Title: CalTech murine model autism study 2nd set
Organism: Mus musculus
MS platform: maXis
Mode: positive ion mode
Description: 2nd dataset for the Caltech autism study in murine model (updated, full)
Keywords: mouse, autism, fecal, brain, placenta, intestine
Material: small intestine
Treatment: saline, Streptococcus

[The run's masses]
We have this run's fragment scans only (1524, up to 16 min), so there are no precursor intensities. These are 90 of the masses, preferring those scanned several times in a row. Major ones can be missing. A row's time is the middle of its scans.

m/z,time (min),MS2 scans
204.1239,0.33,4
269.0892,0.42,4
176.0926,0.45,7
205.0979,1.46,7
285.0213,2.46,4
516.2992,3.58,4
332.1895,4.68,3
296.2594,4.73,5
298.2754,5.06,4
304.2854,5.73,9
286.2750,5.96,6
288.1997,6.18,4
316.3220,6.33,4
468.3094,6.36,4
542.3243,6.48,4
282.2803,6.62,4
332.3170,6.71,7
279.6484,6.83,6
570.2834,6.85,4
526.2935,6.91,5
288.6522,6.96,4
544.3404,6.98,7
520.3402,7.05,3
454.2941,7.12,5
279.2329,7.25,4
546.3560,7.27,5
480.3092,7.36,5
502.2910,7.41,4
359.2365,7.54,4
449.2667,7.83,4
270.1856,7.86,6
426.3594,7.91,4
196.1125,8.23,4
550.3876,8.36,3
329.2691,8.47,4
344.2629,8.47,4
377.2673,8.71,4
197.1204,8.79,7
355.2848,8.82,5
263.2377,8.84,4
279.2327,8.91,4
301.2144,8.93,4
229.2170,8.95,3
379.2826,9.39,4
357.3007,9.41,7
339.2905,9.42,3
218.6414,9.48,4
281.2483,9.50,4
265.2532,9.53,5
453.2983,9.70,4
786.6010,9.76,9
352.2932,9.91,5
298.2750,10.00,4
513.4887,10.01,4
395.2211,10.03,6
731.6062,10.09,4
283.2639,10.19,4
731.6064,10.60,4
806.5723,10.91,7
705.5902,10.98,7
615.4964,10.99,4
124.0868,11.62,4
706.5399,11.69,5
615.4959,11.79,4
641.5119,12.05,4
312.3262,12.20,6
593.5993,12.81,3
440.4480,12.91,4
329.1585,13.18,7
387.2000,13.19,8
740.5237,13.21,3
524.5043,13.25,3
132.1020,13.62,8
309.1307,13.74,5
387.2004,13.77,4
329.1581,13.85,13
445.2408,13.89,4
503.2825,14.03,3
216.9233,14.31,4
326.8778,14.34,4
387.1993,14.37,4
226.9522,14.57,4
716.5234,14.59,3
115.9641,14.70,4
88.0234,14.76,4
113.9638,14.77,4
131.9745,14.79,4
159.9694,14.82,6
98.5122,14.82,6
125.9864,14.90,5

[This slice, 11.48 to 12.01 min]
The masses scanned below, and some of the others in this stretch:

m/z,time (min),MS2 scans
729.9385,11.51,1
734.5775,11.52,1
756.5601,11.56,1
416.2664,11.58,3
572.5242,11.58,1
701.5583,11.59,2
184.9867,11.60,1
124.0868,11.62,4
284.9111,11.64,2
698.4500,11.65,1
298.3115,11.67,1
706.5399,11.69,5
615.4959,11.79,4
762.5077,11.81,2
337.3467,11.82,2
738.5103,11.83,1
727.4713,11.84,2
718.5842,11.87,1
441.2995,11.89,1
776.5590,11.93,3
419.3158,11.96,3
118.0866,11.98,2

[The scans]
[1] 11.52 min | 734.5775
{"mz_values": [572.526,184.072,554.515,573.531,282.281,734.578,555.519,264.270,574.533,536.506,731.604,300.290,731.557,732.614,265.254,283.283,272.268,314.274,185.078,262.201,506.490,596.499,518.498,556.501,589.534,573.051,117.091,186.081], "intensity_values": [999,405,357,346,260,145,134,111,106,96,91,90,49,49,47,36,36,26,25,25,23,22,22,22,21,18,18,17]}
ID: Neutral losses: C6H10O5 to 572.526, C6H12O6 to 554.515.

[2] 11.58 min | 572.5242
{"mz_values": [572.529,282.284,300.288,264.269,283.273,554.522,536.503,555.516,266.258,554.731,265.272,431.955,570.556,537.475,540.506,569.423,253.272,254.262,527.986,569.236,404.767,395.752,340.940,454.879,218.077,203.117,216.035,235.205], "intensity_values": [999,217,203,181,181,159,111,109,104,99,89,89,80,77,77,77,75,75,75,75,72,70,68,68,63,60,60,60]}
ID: Best ion formula, uncertain: C34H70NO5+.

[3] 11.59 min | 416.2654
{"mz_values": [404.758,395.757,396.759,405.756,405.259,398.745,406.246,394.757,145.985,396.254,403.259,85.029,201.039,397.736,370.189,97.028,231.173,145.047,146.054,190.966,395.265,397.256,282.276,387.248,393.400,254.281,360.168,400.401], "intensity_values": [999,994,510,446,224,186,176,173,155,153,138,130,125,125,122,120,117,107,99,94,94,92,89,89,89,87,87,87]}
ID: Best ion formula, uncertain: C21H38NO7+. Much of the strong signal is not assigned to this ion.

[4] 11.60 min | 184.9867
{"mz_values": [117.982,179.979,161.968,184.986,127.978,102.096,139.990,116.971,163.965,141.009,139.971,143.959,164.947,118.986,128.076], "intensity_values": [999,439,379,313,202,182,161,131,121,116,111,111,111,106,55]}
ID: Reads as inorganic or metal-containing ion.

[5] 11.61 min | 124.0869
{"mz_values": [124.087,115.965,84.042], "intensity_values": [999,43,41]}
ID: Composition C6H10N3+; not identified further. This scan alone may not settle the call.

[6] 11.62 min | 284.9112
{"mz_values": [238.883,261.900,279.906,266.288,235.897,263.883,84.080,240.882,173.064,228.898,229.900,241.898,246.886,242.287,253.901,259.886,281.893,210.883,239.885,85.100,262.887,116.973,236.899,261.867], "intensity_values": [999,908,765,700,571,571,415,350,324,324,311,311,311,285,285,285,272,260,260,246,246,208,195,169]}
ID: Reads as inorganic or metal-containing ion.

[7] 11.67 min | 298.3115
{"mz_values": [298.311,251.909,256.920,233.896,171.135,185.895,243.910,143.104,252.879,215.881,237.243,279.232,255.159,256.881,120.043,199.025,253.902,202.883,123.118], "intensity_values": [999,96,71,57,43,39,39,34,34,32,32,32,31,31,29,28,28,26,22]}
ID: Best ion formula, uncertain: C19H40NO+.

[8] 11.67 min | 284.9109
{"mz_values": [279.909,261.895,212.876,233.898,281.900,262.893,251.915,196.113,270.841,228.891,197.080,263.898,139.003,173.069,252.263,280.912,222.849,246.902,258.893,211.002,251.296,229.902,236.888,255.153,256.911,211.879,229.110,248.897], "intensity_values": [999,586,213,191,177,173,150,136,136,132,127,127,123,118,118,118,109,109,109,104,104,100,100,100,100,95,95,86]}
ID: Reads as inorganic or metal-containing ion.

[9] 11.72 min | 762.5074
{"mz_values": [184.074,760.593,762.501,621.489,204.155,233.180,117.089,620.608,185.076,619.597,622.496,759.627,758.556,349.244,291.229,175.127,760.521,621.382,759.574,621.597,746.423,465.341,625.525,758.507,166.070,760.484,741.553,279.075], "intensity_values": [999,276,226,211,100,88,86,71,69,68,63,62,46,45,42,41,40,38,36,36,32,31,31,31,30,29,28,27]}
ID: Best ion formula, uncertain: C43H73NO8P+. Likely class: Glycerophospholipids.
Assigned peaks:
- m/z 184.074 C5H15NO4P+
- m/z 621.489 C41H65O4+
- m/z 622.496 C37H69NO4P+
- m/z 762.501 C43H73NO8P+ (precursor)

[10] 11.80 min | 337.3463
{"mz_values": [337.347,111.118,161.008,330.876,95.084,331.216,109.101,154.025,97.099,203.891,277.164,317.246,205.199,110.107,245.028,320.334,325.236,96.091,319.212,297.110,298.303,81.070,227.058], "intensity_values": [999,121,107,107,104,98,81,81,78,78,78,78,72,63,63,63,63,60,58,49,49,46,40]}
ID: Best ion formula, uncertain: C23H45O+. This ion alone may not settle the call.

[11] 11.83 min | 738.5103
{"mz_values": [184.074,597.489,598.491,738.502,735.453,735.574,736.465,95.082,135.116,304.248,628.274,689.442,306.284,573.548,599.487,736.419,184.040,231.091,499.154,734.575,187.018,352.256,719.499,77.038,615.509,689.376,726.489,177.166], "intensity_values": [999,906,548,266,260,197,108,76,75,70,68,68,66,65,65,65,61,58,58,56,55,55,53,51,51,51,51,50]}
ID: Best ion formula, uncertain: C41H73NO8P+. Likely class: Glycerophospholipids.
Assigned peaks:
- m/z 77.038 C6H5+
- m/z 184.040 C11H6NO2+
- m/z 184.074 C5H15NO4P+
- m/z 304.248 C16H34NO4+
- m/z 597.489 C39H65O4+
- m/z 738.502 C41H73NO8P+ (precursor)

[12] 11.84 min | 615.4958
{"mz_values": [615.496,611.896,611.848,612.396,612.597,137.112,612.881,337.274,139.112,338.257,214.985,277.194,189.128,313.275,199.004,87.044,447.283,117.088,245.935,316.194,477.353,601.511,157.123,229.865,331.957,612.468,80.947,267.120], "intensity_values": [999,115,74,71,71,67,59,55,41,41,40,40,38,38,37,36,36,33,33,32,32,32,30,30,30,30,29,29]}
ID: Low-mass fragments fit 157.123 C9H17O2+, 139.112 C9H15O+, 87.044 C4H7O2+.

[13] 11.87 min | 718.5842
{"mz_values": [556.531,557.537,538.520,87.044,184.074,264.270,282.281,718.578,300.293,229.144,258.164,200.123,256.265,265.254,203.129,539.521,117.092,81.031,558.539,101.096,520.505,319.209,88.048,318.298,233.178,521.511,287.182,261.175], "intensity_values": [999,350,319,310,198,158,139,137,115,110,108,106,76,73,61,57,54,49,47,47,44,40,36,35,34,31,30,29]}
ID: A weak lead: HexCer 34:0;O3, C40H79NO9, [M+H]+. This scan alone may not settle the call.
Assigned peaks:
- m/z 87.044 C4H7O2+
- m/z 101.096 C6H13O+
- m/z 117.092 C6H13O2+
- m/z 203.129 C10H19O4+
- m/z 229.144 C12H21O4+
- m/z 256.265 C16H34NO+
- m/z 264.270 C18H34N+
- m/z 265.254 C18H33O+
- m/z 282.281 C18H36NO+
- m/z 538.520 C34H68NO3+
- m/z 556.531 C34H70NO4+
- m/z 718.578 C40H80NO9+ (precursor)

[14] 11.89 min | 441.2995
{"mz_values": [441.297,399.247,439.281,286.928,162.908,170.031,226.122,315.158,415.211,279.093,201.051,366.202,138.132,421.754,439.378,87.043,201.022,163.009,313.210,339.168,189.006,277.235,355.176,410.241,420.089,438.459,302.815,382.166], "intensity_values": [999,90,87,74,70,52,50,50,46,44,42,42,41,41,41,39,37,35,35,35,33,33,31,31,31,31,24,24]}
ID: Best ion formula, uncertain: C26H42NaO4+. This scan alone may not settle the call.

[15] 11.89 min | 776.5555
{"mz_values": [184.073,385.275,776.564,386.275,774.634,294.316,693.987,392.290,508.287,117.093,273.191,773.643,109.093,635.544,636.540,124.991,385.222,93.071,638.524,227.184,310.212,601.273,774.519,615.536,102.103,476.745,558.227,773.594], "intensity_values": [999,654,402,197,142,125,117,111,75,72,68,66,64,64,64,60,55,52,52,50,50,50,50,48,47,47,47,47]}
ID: Composition C45H79NO7P+; not identified further. Likely class: Glycerophospholipids. This scan alone may not settle the call.
Assigned peaks:
- m/z 93.071 C7H9+
- m/z 184.073 C5H15NO4P+
- m/z 294.316 C20H40N+
- m/z 385.275 C25H37O3+
- m/z 615.536 C40H71O4+
- m/z 635.544 C43H71O3+
- m/z 776.564 C45H79NO7P+ (precursor)

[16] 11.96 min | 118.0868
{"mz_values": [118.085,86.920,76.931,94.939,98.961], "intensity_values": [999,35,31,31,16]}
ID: Best ion formula, uncertain: C5H12NO2+.

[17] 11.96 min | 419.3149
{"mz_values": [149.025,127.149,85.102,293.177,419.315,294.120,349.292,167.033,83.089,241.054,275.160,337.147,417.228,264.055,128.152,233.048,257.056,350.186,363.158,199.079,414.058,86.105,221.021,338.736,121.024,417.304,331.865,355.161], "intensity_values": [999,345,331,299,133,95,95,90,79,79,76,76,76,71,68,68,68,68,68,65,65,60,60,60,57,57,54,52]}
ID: Likely formula C26H42O4 ([M+H]+, ion C26H43O4+). Likely class: Benzene and substituted derivatives.
Assigned peaks:
- m/z 85.102 C6H13+
- m/z 127.149 C9H19+
- m/z 149.025 C8H5O3+
- m/z 293.177 C17H25O4+
- m/z 419.315 C26H43O4+ (precursor)

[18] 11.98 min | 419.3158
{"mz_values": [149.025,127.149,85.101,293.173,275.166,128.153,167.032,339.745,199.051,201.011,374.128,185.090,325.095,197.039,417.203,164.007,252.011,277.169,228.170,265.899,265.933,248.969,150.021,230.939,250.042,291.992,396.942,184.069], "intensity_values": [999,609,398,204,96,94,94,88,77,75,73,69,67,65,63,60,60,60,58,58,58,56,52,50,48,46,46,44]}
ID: Composition C26H43O4+; not identified further. This scan alone may not settle the call.

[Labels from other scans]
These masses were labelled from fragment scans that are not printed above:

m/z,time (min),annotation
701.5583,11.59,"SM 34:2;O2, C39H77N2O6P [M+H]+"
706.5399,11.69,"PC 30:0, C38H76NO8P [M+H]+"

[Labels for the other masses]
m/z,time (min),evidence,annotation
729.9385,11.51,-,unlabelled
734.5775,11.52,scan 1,unlabelled
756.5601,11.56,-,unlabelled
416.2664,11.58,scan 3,tentatively C21H38NO7+ (the spectrum may be mixed)
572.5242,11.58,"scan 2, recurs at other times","tentatively C34H70NO5+ (perhaps background, or a peak's tail)"
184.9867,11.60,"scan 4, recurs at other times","probably an inorganic or metal-containing ion (perhaps background, or a peak's tail)"
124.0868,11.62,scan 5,probably C6H10N3+
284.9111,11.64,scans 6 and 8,probably an inorganic or metal-containing ion
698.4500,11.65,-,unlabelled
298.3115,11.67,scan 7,tentatively C19H40NO+
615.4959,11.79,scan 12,unlabelled
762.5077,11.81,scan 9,tentatively C43H73NO8P+
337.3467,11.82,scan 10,tentatively C23H45O+
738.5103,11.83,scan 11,tentatively C41H73NO8P+
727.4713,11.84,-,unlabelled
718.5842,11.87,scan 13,"tentatively HexCer 34:0;O3, C40H79NO9 [M+H]+"
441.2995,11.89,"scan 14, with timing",probably [M+Na]+ of the molecule that gives 419.3158 (C26H42O4)
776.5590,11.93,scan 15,probably C45H79NO7P+
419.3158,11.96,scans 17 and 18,probably C26H42O4 [M+H]+
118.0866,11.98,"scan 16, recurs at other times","tentatively C5H12NO2+ (perhaps background, or a peak's tail)"

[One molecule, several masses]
- At 11.96 min, 2 masses probably come from one molecule, C26H42O4: 419.3158 [M+H]+ and 441.2995 [M+Na]+.